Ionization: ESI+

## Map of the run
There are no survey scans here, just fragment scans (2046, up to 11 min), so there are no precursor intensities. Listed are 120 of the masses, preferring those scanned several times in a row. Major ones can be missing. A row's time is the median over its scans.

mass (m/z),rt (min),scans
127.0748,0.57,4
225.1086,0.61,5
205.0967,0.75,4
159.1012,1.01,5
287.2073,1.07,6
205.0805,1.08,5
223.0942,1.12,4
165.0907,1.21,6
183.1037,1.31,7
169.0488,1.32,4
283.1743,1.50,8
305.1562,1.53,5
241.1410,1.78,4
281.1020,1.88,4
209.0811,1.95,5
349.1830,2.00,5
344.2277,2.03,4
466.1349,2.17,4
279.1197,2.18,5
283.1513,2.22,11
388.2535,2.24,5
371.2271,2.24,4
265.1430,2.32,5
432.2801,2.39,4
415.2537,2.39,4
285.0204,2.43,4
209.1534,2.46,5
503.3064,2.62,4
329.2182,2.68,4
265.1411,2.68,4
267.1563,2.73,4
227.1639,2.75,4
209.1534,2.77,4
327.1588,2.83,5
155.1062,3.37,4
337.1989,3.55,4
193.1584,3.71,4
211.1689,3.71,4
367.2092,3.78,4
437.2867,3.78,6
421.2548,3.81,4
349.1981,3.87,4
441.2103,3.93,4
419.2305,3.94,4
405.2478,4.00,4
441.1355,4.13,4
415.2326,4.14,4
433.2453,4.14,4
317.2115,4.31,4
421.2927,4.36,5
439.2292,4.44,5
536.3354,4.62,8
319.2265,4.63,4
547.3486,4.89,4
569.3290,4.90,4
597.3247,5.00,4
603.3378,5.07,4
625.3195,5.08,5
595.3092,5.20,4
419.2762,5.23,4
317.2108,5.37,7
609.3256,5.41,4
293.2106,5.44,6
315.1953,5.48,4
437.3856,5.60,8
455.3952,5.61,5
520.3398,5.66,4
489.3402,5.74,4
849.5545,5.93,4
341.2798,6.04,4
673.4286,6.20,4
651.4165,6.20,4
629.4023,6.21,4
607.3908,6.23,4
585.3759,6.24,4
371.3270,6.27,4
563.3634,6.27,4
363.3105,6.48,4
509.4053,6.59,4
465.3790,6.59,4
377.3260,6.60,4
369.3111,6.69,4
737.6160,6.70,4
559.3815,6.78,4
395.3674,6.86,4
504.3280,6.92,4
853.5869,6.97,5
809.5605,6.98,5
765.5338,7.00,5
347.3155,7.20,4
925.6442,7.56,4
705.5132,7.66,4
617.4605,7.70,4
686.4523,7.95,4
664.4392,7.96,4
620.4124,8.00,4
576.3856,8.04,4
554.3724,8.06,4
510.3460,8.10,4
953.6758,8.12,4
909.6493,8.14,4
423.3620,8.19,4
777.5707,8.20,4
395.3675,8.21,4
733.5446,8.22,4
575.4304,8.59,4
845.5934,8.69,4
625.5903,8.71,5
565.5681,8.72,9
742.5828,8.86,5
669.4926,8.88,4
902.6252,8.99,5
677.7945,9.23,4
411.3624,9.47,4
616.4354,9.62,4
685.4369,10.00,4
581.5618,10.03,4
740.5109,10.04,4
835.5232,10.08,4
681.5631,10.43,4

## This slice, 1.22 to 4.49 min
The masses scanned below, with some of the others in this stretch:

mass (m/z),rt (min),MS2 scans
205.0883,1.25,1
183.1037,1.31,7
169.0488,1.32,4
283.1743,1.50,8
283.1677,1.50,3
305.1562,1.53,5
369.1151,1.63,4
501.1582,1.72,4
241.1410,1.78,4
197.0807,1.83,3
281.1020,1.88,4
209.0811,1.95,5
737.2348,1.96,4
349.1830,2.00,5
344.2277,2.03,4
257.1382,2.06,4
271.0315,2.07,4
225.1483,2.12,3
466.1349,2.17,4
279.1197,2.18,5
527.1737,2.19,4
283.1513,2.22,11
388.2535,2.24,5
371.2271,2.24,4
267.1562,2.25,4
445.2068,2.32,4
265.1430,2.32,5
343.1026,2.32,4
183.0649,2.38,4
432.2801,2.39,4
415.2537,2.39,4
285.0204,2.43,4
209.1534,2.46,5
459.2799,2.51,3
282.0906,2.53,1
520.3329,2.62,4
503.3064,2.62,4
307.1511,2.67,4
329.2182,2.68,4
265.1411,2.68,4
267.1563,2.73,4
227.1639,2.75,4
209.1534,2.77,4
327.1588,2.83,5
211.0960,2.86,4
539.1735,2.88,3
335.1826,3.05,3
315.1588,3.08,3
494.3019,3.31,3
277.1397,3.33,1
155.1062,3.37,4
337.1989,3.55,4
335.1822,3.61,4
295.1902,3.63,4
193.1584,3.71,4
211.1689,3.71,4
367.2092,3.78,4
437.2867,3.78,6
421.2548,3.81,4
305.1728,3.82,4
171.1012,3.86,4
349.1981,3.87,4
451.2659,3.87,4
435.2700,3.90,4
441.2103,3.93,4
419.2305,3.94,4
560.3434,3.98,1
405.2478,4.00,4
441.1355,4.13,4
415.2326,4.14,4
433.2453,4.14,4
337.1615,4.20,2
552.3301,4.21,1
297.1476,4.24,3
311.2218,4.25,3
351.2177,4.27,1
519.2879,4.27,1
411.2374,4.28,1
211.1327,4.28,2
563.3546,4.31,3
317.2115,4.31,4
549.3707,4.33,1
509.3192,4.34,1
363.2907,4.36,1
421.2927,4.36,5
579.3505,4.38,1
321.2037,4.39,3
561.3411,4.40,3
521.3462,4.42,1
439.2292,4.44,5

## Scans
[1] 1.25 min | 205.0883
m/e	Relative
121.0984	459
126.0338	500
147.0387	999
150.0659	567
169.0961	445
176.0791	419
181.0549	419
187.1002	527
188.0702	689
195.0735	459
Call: Formula: undetermined. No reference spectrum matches.

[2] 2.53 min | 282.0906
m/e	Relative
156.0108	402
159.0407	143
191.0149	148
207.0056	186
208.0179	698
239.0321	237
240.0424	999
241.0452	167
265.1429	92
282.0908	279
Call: C12H15N3O3S, [M+H]+: Albendazole oxide or an isomer (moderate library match). CCC[S+]([O-])c1ccc2[nH]c(NC(=O)OC)nc2c1.
Peak assignments:
191.0149 = C10H7O2S+
208.0179 = C8H6N3O2S+
240.0424 = C9H10N3O3S+
282.0908 = precursor

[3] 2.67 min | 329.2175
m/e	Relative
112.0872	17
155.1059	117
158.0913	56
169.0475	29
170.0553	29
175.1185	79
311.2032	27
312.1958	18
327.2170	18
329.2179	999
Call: Composition C15H29N4O4+; not identified further. Confidence 0.94.
Peak assignments:
112.0872 = C5H10N3+
155.1059 = C9H15O2+
158.0913 = C6H12N3O2+
169.0475 = C6H7N3O3+•
170.0553 = C6H8N3O3+
175.1185 = C6H15N4O2+
329.2179 = precursor

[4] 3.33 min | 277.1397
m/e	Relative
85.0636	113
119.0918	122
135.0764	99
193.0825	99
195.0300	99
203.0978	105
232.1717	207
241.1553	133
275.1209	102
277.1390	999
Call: Formula: undetermined. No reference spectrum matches.

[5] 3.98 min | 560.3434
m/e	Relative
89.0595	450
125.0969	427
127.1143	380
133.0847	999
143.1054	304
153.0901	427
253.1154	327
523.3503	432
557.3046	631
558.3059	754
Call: Low-mass fragments fit 89.0595 C4H9O2+. Formula: undetermined. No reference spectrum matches.

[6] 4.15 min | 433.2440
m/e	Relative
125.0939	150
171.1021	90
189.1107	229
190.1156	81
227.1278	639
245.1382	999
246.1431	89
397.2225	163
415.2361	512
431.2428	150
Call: Ion formula probably C21H37O9+. A better scan would help confirm this. Confidence 0.74.
Peak assignments:
171.1021 = C9H15O3+
227.1278 = C12H19O4+
245.1382 = C12H21O5+
397.2225 = C21H33O7+

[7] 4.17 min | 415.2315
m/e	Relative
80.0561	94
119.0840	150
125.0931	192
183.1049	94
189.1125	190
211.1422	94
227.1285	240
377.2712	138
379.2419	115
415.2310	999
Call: Ion formula probably C21H35O8+. A better scan would help confirm this.

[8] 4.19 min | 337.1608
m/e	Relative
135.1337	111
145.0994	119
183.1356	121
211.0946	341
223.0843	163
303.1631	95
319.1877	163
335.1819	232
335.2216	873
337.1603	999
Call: Ion formula probably C16H26NaO6+. This spectrum alone may not be enough to confirm it.

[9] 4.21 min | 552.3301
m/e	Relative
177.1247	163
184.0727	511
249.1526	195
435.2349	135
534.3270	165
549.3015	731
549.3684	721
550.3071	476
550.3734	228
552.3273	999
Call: Formula: undetermined. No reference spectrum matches.

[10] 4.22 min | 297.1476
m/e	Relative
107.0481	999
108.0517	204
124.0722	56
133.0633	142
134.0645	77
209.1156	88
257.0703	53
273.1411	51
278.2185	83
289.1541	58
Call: Ion formula probably C19H21O3+. Confidence 0.83.
Peak assignments:
107.0481 = C7H7O+

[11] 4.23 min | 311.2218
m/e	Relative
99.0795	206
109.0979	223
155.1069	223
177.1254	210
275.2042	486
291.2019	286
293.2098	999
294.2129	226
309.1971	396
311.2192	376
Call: C18H31O4+; most likely C18H30O4 as [M+H]+. No structure assigned. Much of the strong signal is not assigned to this ion.

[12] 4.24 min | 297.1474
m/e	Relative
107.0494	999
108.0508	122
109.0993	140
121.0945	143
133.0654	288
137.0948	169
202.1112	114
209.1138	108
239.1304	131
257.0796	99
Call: Composition C19H21O3+; not identified further. A better scan would help confirm this. Confidence 0.97.
Peak assignments:
107.0494 = C7H7O+
133.0654 = C9H9O+

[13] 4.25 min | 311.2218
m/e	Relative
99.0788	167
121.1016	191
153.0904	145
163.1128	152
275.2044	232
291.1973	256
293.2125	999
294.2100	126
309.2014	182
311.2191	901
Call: Low-mass fragments fit 121.1016 C9H13+. Formula: undetermined. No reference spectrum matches.

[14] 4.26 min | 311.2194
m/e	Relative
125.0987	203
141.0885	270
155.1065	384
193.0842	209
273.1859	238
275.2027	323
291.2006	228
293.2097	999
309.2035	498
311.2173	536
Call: Formula: undetermined. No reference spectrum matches.

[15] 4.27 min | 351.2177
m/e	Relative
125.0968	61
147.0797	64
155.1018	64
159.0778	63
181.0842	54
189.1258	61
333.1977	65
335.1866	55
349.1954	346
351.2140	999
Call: Composition C20H31O5+; not identified further. A better scan would help confirm this.

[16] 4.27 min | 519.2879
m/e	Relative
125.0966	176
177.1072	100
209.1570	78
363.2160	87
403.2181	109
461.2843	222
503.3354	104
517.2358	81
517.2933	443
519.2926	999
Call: Low-mass fragments fit 125.0966 C8H13O+. Formula: undetermined. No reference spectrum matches.

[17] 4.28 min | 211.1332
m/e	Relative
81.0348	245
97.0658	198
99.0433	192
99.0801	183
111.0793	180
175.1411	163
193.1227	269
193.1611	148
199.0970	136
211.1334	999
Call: Composition C12H19O3+; not identified further.

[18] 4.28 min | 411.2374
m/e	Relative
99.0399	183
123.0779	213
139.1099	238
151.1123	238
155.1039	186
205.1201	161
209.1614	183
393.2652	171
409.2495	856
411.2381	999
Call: Ion formula probably C22H35O7+. Much of the strong signal is not assigned to this ion.

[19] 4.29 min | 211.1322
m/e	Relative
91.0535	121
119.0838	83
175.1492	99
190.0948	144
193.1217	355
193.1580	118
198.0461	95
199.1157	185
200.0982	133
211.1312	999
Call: Losses from the precursor: H2O to 193.1217. Low-mass fragments fit 91.0535 C7H7+. Formula: undetermined. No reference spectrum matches.

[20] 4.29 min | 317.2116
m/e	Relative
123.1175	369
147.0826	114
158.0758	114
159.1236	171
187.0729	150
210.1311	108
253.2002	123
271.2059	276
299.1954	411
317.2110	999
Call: Ion formula probably C20H29O3+.

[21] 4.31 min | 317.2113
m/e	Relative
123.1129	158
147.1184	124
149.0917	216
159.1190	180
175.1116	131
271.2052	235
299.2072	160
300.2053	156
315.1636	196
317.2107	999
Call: Composition C20H29O3+; not identified further.

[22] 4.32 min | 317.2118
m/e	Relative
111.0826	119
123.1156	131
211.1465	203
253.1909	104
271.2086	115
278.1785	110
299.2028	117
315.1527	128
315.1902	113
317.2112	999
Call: Composition C20H29O3+; not identified further. A better scan would help confirm this.

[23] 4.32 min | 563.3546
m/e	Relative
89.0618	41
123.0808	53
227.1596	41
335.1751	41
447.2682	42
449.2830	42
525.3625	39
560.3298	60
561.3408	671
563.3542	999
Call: Ion formula probably C30H52NaO8+.

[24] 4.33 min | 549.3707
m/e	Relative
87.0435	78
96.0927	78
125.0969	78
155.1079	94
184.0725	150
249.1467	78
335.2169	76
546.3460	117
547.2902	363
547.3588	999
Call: Low-mass fragments fit 87.0435 C4H7O2+. Formula: undetermined. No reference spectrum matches.

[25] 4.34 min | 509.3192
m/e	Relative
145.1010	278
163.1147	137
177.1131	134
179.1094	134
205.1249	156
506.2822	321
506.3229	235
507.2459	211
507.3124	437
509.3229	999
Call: Low-mass fragments fit 145.1010 C11H13+. Formula: undetermined. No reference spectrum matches.

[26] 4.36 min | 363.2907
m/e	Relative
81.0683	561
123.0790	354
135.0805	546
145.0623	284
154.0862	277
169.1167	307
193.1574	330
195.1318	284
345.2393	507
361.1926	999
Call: Low-mass fragments fit 154.0862 C8H12NO2+, 135.0805 C9H11O+. Formula: undetermined. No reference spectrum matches.

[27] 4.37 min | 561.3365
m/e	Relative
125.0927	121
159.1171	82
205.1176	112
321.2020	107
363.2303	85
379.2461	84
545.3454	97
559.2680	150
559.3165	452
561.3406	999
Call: Low-mass fragments fit 159.1171 C12H15+. Formula: undetermined. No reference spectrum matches.

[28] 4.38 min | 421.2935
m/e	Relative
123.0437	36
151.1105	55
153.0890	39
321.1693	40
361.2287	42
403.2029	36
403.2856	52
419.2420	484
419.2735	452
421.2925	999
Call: Ion formula probably C25H41O5+. A better scan would help confirm this.

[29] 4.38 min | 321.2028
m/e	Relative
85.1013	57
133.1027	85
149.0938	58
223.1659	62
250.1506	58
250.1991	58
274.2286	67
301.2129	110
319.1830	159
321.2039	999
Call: Low-mass fragments fit 85.1013 C6H13+. Formula: undetermined. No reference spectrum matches.

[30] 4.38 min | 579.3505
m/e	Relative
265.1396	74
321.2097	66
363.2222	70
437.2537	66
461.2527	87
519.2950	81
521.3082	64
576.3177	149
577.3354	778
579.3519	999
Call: Formula: undetermined. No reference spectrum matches.

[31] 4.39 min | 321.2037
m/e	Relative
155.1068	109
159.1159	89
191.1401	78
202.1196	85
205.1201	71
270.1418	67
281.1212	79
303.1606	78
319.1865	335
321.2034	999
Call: Ion formula probably C17H30NaO4+.

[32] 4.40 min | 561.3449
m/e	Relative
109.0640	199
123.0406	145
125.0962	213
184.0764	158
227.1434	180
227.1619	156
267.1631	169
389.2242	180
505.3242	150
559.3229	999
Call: Low-mass fragments fit 125.0962 C8H13O+. Formula: undetermined. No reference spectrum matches.

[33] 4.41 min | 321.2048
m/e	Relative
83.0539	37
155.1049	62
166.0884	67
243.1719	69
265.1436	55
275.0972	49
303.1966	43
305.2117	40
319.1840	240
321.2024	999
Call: Formula: undetermined. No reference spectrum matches.

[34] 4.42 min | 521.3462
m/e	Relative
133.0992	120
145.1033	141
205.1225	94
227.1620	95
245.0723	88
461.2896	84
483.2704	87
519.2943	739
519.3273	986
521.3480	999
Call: Ion formula probably C30H49O7+. A better scan would help confirm this.

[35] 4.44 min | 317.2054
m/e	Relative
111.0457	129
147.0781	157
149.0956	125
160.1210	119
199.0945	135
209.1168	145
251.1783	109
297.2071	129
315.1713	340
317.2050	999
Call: Formula: undetermined. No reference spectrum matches.

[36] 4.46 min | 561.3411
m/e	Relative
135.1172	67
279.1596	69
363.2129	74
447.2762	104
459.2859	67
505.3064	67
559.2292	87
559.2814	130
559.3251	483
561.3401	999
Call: Low-mass fragments fit 135.1172 C10H15+. Formula: undetermined. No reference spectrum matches.

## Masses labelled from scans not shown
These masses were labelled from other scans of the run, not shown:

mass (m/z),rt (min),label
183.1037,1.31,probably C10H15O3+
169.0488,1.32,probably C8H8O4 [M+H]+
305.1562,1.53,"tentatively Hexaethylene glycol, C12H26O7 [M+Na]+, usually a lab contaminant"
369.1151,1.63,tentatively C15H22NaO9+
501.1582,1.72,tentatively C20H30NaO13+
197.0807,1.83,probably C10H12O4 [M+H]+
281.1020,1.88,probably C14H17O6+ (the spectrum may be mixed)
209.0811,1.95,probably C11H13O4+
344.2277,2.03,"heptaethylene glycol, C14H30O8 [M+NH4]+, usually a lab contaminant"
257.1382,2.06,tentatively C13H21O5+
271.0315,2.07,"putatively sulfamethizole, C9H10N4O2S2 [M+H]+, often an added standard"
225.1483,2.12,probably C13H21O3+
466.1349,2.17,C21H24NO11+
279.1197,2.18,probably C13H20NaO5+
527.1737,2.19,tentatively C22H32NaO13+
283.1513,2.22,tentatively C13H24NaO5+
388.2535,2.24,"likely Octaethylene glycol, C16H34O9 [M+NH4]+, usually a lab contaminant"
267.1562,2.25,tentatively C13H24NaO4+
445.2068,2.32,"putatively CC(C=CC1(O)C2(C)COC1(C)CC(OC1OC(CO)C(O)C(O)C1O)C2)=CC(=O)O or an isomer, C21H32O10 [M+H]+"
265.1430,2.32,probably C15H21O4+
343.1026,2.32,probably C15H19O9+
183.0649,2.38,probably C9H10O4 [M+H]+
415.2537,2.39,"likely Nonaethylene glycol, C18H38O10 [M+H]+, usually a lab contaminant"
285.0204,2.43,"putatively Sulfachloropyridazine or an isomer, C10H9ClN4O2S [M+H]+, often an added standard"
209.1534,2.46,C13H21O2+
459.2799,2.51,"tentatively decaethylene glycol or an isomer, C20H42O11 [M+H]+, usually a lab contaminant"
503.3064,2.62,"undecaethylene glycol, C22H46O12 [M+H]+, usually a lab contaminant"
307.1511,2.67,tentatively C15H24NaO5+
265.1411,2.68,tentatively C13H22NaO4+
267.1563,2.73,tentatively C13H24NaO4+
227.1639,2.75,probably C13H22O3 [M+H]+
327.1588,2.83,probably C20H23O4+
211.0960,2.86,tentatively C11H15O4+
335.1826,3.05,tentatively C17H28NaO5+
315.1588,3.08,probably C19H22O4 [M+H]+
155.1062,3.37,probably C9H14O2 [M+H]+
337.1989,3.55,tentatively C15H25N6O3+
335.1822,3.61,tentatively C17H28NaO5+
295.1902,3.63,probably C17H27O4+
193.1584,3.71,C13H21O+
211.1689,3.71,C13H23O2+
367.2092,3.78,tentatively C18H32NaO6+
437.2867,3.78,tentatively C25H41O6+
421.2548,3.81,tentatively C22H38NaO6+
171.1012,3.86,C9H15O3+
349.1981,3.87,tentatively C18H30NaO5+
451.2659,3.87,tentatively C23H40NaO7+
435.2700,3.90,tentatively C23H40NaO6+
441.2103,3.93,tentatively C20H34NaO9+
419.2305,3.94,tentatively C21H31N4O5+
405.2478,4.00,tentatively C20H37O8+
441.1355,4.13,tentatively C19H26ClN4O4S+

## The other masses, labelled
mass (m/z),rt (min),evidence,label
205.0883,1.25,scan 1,no label
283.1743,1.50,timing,"probably [M+H]+ of the molecule that gives 305.1562 (tentatively Hexaethylene glycol), usually a lab contaminant"
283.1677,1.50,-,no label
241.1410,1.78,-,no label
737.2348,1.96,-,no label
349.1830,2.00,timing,"probably [M+Na]+ of the molecule that gives 344.2277 (heptaethylene glycol), usually a lab contaminant"
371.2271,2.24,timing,"probably [M+H]+ of the molecule that gives 388.2535 (likely Octaethylene glycol), usually a lab contaminant"
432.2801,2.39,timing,"probably [M+NH4]+ of the molecule that gives 415.2537 (likely Nonaethylene glycol), usually a lab contaminant"
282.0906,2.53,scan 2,"tentatively Albendazole oxide or an isomer, C12H15N3O3S [M+H]+"
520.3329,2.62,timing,"probably [M+NH4]+ of the molecule that gives 503.3064 (undecaethylene glycol), usually a lab contaminant"
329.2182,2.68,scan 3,C15H29N4O4+
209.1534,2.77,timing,probably [M+H-H2O]+ of the molecule that gives 227.1639 (C13H22O3)
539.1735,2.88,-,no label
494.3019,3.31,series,"likely an ethoxylated polymer, one of a series with steps of C2H4O"
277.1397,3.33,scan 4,no label
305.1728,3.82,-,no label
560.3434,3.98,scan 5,no label
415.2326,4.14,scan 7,tentatively C21H35O8+
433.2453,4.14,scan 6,tentatively C21H37O9+
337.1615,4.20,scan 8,tentatively C16H26NaO6+
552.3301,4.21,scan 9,no label
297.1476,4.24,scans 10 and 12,tentatively C19H21O3+
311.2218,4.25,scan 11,probably C18H30O4 [M+H]+ (the spectrum may be mixed)
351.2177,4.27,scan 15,probably C20H31O5+
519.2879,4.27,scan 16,no label
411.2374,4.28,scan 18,tentatively C22H35O7+ (the spectrum may be mixed)
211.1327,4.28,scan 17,probably C12H19O3+
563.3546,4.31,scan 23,tentatively C30H52NaO8+
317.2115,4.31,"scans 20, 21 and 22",tentatively C20H29O3+
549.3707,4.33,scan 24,no label
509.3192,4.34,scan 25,no label
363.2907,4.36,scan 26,no label
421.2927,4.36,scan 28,tentatively C25H41O5+
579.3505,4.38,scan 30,no label
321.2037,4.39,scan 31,tentatively C17H30NaO4+
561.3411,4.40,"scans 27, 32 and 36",no label
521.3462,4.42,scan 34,tentatively C30H49O7+
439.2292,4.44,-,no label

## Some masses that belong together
- At 1.53 min, 2 masses probably come from one molecule, tentatively Hexaethylene glycol (C12H26O7), usually a lab contaminant: 305.1562 [M+Na]+ and 283.1743 [M+H]+.
- At 2.03 min, 2 masses probably come from one molecule, heptaethylene glycol (C14H30O8), usually a lab contaminant: 344.2277 [M+NH4]+ and 349.1830 [M+Na]+.
- At 2.24 min, 2 masses probably come from one molecule, likely Octaethylene glycol (C16H34O9), usually a lab contaminant: 388.2535 [M+NH4]+ and 371.2271 [M+H]+.
- At 2.39 min, 2 masses probably come from one molecule, likely Nonaethylene glycol (C18H38O10), usually a lab contaminant: 415.2537 [M+H]+ and 432.2801 [M+NH4]+.
- At 2.62 min, 2 masses probably come from one molecule, undecaethylene glycol (C22H46O12), usually a lab contaminant: 503.3064 [M+H]+ and 520.3329 [M+NH4]+.
- At 2.75 min, 2 masses probably come from one molecule, C13H22O3: 227.1639 [M+H]+ and 209.1534 [M+H-H2O]+.